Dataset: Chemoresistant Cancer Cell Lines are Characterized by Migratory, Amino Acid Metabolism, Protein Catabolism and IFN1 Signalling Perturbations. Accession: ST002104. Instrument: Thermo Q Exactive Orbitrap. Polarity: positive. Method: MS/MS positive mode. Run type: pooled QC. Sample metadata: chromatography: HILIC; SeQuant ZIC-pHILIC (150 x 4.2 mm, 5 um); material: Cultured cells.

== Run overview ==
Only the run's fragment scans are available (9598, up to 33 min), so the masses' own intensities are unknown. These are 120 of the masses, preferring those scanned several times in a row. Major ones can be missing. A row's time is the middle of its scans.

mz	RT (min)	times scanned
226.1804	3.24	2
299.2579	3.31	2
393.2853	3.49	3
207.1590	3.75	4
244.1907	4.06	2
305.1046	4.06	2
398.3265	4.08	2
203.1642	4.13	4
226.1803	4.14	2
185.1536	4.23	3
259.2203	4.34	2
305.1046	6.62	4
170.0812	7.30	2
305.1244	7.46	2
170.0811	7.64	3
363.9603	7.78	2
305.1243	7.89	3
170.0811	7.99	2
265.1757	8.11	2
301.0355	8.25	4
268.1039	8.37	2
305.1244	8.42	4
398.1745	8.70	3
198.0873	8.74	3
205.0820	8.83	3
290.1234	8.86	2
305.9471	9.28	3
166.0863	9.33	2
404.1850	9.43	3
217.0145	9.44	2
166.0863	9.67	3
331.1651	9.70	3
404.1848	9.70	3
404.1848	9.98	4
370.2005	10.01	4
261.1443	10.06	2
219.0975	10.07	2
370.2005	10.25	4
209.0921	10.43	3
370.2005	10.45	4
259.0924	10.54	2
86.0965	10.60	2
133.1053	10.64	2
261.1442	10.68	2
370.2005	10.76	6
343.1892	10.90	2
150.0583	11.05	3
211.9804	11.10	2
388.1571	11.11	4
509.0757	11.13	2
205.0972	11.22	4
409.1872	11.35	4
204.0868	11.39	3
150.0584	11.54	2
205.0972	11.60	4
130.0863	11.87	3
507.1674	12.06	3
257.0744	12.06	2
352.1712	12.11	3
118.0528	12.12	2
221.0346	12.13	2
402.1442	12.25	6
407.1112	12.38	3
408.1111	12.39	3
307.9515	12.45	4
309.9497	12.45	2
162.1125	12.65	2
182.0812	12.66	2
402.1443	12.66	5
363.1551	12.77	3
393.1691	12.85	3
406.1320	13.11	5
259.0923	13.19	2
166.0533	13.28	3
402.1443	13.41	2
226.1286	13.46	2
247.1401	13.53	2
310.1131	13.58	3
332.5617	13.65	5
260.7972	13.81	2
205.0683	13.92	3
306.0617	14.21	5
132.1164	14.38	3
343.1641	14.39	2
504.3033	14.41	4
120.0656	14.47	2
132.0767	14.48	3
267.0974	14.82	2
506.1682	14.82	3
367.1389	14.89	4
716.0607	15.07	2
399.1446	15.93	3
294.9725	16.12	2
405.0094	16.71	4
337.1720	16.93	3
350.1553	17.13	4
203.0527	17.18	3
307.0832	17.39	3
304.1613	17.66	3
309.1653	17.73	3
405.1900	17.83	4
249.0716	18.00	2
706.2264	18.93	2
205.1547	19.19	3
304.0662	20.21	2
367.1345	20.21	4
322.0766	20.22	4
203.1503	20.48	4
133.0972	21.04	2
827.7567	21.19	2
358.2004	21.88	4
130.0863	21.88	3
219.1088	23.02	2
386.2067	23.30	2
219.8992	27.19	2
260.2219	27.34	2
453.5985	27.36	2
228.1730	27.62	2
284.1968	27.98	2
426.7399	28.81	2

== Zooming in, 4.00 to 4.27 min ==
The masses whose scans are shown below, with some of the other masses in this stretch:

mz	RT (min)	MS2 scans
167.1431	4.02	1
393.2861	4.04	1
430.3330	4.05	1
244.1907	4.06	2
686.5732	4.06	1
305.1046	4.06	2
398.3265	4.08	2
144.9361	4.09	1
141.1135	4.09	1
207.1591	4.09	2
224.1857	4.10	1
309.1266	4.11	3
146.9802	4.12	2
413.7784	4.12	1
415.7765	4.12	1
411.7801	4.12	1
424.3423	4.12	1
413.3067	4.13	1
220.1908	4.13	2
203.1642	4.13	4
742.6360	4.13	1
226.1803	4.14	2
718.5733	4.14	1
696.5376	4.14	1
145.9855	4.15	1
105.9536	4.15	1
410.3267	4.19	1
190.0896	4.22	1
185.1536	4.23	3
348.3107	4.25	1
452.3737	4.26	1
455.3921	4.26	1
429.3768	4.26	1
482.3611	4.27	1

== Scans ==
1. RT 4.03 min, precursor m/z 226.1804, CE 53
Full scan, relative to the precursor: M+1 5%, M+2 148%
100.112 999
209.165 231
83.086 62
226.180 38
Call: Ion formula probably C13H24NO2+. Confidence 0.69.
Fragment ions: 226.180 C13H24NO2+ precursor | 100.112 C6H14N+ | 83.086 C6H11+

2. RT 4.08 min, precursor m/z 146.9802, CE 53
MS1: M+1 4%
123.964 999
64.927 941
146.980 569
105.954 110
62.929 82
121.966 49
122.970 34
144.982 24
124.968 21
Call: Likely inorganic or metal-containing ion. Confidence 0.80.

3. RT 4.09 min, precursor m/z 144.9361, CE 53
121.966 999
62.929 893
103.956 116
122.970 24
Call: Likely inorganic or metal-containing ion. Confidence 0.80. The spectrum may be mixed.

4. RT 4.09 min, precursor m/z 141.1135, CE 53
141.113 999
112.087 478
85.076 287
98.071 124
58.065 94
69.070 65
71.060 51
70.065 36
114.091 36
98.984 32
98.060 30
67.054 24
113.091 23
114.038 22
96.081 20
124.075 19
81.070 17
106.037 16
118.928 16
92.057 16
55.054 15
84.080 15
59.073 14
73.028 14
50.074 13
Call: Formula C6H12N4, ion [M+H]+. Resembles Methenamine (C1N2CN3CN1CN(C2)C3) but not peak for peak; possibly an isomer.
Fragment ions: 141.113 C6H13N4+ precursor | 112.087 C5H10N3+ (CH3N lost) | 98.071 C4H8N3+ (C2H5N lost) | 85.076 C4H9N2+ (C2H4N2 lost) | 71.060 C3H7N2+ (C3H6N2 lost) | 58.065 C3H8N+ (C3H5N3 lost)

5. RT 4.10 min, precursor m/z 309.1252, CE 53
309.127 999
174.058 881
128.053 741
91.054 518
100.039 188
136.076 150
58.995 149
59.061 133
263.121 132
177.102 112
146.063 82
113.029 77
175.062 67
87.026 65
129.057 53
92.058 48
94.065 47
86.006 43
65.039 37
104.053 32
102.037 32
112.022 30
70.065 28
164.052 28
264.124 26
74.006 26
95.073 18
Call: [M+H]+ of C15H20N2O3S; a weak lead is benzylpenilloic acid, CC1(C)SC(CNC(=O)Cc2ccccc2)NC1C(=O)O or something close to it. Confidence 0.53.
Fragment ions: 309.127 C15H21N2O3S+ precursor | 263.121 C14H19N2OS+ (CH2O2 lost) | 177.102 C10H13N2O+ | 174.058 C7H12NO2S+ | 146.063 C6H12NOS+ | 136.076 C8H10NO+ | 128.053 C6H10NS+ | 100.039 C4H6NO2+ | 94.065 C6H8N+ | 91.054 C7H7+ | 87.026 C4H7S+ | 86.006 C3H4NS+ | 65.039 C5H5+ | 59.061 C2H7N2+ | 58.995 C2H3S+
Possible structures for C15H20N2O3S [M+H]+ (probability): 0.45 benzylpenilloic acid, CC1(C)SC(CNC(=O)Cc2ccccc2)NC1C(=O)O | 0.55 none of these

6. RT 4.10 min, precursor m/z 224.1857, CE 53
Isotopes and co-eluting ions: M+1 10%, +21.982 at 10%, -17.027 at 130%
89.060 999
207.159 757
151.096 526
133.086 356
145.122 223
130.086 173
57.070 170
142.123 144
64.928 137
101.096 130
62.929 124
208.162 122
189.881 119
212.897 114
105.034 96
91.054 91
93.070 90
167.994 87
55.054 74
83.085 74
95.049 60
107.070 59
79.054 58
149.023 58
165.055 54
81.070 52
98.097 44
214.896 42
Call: C10H22O4, seen as [M+NH4]+; assigned to Triethylene glycol monobutyl ether, CCCCOCCOCCOCCO. Confidence 0.94.
Fragment ions: 207.159 C10H23O4+ (NH3 lost) | 151.096 C6H15O4+ (*OCCOCCOCCO) | 145.122 C8H17O2+ (*CCOCCOCCCC) | 107.070 C4H11O3+ (*OCCOCCO) | 101.096 C6H13O+ (*CCOCCCC) | 95.049 C6H7O+ | 93.070 C7H9+ | 91.054 C7H7+ | 89.060 C4H9O2+ (*CCOCCO) | 83.085 C6H11+ | 81.070 C6H9+ | 79.054 C6H7+ | 57.070 C4H9+ (*CCCC) | 55.054 C4H7+
Possible structures for C10H22O4 [M+NH4]+ (probability): 0.94 Triethylene glycol monobutyl ether, CCCCOCCOCCOCCO | 0.06 none of these

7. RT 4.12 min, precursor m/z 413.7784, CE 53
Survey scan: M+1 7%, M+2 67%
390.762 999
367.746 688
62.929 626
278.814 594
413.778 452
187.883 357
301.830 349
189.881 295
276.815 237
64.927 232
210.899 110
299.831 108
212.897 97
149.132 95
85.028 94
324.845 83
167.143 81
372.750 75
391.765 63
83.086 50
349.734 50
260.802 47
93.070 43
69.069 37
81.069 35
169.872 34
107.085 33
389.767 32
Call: Likely inorganic or metal-containing ion. Confidence 0.80.

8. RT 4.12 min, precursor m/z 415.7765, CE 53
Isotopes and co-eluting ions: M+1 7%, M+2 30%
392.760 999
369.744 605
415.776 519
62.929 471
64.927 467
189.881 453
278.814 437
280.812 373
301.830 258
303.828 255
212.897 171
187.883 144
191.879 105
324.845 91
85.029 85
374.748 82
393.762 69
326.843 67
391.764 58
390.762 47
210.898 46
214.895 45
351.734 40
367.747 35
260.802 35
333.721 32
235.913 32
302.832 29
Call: Likely inorganic or metal-containing ion. Confidence 0.80.

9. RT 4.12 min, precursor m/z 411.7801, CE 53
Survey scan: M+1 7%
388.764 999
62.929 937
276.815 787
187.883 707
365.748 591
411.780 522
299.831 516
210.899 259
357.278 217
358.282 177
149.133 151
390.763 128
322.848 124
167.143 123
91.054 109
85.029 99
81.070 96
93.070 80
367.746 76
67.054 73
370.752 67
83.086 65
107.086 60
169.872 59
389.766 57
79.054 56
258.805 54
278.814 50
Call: Likely inorganic or metal-containing ion. Confidence 0.80.

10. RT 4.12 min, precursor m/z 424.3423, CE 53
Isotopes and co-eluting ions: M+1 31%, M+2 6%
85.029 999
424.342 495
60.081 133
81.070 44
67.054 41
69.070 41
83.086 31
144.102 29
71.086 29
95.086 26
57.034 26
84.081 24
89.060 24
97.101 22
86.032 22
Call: Composition C25H46NO4+; not identified further. Confidence 1.00.
Fragment ions: 424.342 C25H46NO4+ precursor | 85.029 C4H5O2+ | 81.070 C6H9+ | 69.070 C5H9+ | 67.054 C5H7+ | 60.081 C3H10N+

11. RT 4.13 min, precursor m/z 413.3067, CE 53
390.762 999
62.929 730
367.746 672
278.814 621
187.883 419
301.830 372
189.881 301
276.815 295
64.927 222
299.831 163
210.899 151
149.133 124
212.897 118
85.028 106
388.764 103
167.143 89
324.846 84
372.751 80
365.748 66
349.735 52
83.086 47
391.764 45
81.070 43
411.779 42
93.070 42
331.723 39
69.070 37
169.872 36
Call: Low-mass fragments fit 167.143 C11H19O+, 149.133 C11H17+, 85.028 C4H5O2+. The spectrum may be mixed.

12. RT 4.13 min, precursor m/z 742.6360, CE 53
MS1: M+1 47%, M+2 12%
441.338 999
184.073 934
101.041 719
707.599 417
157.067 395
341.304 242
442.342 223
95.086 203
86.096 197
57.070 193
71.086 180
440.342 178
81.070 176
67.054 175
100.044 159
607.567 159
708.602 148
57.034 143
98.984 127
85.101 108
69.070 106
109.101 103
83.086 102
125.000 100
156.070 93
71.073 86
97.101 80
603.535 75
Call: The ion is best explained as C47H84NO5+.
Fragment ions: 707.599 C47H79O4+ (H2O + NH3 lost) | 607.567 C39H75O4+ | 603.535 C39H71O4+ | 341.304 C21H41O3+ | 109.101 C8H13+ | 97.101 C7H13+ | 95.086 C7H11+ | 86.096 C5H12N+ | 85.101 C6H13+ | 83.086 C6H11+ | 81.070 C6H9+ | 71.086 C5H11+ | 69.070 C5H9+ | 67.054 C5H7+ | 57.070 C4H9+ | 57.034 C3H5O+

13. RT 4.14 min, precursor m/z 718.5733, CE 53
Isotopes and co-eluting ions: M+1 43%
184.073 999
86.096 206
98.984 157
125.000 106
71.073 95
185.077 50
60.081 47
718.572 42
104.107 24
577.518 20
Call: [M+H]+ of PC O-32:1, C40H80NO7P (rule-based lipid annotation). Sum composition; the individual chains are not resolved.
Fragment ions: 718.572 C40H81NO7P+ precursor | 184.073 C5H15NO4P+ | 125.000 C2H6O4P+ | 98.984 H4O4P+ | 86.096 C5H12N+ | 60.081 C3H10N+

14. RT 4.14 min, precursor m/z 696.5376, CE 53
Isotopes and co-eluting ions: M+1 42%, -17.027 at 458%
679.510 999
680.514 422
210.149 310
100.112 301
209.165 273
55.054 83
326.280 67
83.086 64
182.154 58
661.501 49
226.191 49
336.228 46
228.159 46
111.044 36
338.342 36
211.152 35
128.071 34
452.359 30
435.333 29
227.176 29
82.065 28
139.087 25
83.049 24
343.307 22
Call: [M+NH4]+ of C36H66N6O6; a weak lead is O=C1CCCCC(=O)NCCCCCCNC(=O)CCCCC(=O)NCCCCCCNC(=O)CCCCC(=O)NCCCCCCN1 or something close to it. Confidence 0.51.
Fragment ions: 679.510 C36H67N6O6+ (NH3 lost) | 661.501 C36H65N6O5+ (H2O + NH3 lost) | 336.228 C18H30N3O3+ | 326.280 C18H36N3O2+ | 228.159 C12H22NO3+ | 226.191 C12H24N3O+ | 210.149 C12H20NO2+ | 209.165 C12H21N2O+ | 182.154 C11H20NO+ | 100.112 C6H14N+ | 83.086 C6H11+ | 55.054 C4H7+
Possible structures for C36H66N6O6 [M+NH4]+ (probability): 0.36 O=C1CCCCC(=O)NCCCCCCNC(=O)CCCCC(=O)NCCCCCCNC(=O)CCCCC(=O)NCCCCCCN1 | 0.64 none of these

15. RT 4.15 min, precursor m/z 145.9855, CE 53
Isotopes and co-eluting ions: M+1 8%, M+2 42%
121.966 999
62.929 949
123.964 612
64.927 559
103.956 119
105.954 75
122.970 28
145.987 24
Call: Likely inorganic or metal-containing ion. Confidence 0.80.

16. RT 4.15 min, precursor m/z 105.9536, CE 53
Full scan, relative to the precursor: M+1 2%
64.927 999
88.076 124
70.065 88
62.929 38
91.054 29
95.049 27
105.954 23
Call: Unknown.

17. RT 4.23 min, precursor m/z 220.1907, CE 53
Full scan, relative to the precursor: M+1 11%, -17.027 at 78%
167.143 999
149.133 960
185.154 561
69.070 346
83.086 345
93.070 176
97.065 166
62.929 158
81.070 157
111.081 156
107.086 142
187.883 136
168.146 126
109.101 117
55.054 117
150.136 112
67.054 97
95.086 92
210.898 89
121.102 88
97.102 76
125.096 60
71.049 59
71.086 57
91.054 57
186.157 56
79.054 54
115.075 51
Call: Likely formula C11H22O3 ([M+NH4]+, ion C11H26NO3+). Confidence 0.98.
Fragment ions: 185.154 C11H21O2+ (H2O + NH3 lost) | 167.143 C11H19O+ (2 H2O + NH3 lost) | 149.133 C11H17+ | 125.096 C8H13O+ | 121.102 C9H13+ | 115.075 C6H11O2+ | 111.081 C7H11O+ | 109.101 C8H13+ | 107.086 C8H11+ | 97.102 C7H13+ | 97.065 C6H9O+ | 95.086 C7H11+ | 93.070 C7H9+ | 91.054 C7H7+ | 83.086 C6H11+ | 81.070 C6H9+ | 79.054 C6H7+ | 71.086 C5H11+ | 71.049 C4H7O+ | 69.070 C5H9+ | 67.054 C5H7+ | 55.054 C4H7+
Possible structures for C11H22O3 [M+NH4]+ (probability): 0.11 10-hydroxyundecanoic acid, CC(O)CCCCCCCCC(=O)O | 0.04 11-hydroxyundecanoic acid, O=C(O)CCCCCCCCCCO | 0.03 5-hydroxyundecanoic acid, CCCCCCC(O)CCCC(=O)O | 0.82 none of these

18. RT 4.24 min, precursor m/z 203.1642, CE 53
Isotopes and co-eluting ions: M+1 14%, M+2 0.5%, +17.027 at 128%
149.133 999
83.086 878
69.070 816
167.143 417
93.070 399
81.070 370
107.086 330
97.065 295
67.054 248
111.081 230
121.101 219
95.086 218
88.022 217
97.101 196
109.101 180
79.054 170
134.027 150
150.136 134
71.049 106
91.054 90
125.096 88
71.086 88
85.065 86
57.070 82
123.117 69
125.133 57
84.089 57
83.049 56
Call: Likely formula C11H22O3 ([M+H]+, ion C11H23O3+). Confidence 0.97.
Fragment ions: 167.143 C11H19O+ (2 H2O lost) | 149.133 C11H17+ (3 H2O lost) | 125.133 C9H17+ (C2H6O3 lost) | 125.096 C8H13O+ | 123.117 C9H15+ | 121.101 C9H13+ | 111.081 C7H11O+ | 109.101 C8H13+ | 107.086 C8H11+ | 97.101 C7H13+ | 97.065 C6H9O+ | 95.086 C7H11+ | 93.070 C7H9+ | 91.054 C7H7+ | 85.065 C5H9O+ | 83.086 C6H11+ | 83.049 C5H7O+ | 81.070 C6H9+ | 79.054 C6H7+ | 71.086 C5H11+ | 71.049 C4H7O+ | 69.070 C5H9+ | 67.054 C5H7+ | 57.070 C4H9+
Possible structures for C11H22O3 [M+H]+ (probability): 0.29 11-hydroxyundecanoic acid, O=C(O)CCCCCCCCCCO | 0.71 none of these

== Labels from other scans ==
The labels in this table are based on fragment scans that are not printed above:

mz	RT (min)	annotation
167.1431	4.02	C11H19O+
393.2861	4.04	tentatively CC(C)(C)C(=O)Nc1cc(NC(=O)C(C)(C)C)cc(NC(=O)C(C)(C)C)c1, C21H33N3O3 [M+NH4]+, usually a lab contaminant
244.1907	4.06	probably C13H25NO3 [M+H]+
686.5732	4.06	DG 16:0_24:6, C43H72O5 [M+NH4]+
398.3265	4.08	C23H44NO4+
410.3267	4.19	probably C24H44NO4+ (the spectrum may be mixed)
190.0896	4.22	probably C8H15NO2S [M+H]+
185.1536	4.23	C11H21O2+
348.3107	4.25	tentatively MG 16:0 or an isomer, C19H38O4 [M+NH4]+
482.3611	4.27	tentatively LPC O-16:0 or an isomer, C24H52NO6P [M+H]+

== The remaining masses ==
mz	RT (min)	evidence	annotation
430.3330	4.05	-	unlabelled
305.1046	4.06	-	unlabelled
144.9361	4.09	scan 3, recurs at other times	probably an inorganic or metal-containing ion (perhaps background, or a peak's tail)
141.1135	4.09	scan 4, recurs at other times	tentatively Methenamine or an isomer, C6H12N4 [M+H]+, usually a lab contaminant (perhaps background, or a peak's tail)
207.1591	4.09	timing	probably [M+H]+ of the molecule that gives 224.1857 (Triethylene glycol monobutyl ether), usually a lab contaminant
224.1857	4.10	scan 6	Triethylene glycol monobutyl ether, C10H22O4 [M+NH4]+, usually a lab contaminant
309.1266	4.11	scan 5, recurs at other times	tentatively benzylpenilloic acid or an isomer, C15H20N2O3S [M+H]+ (perhaps background, or a peak's tail)
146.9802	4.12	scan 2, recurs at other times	probably an inorganic or metal-containing ion (perhaps background, or a peak's tail)
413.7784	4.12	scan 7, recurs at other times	probably an inorganic or metal-containing ion (perhaps background, or a peak's tail)
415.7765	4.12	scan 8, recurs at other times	probably an inorganic or metal-containing ion (perhaps background, or a peak's tail)
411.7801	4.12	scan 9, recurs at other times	probably an inorganic or metal-containing ion (perhaps background, or a peak's tail)
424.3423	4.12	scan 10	C25H46NO4+
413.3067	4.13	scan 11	unlabelled
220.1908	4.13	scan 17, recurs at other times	probably C11H22O3 [M+NH4]+ (perhaps background, or a peak's tail)
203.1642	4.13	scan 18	probably C11H22O3 [M+H]+
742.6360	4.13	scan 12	C47H84NO5+
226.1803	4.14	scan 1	tentatively C13H24NO2+
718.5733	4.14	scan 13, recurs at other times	PC O-32:1, C40H80NO7P [M+H]+ (perhaps background, or a peak's tail)
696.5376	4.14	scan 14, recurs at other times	tentatively O=C1CCCCC(=O)NCCCCCCNC(=O)CCCCC(=O)NCCCCCCNC(=O)CCCCC(=O)NCCCCCCN1 or an isomer, C36H66N6O6 [M+NH4]+, usually a lab contaminant (perhaps background, or a peak's tail)
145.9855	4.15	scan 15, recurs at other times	probably an inorganic or metal-containing ion (perhaps background, or a peak's tail)
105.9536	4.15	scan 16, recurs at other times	unlabelled (perhaps background, or a peak's tail)
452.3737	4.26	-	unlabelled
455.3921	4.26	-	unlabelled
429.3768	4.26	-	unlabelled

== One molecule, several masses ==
- At 4.10 min, 2 masses probably come from one molecule, Triethylene glycol monobutyl ether (C10H22O4), usually a lab contaminant: 224.1857 [M+NH4]+ and 207.1591 [M+H]+.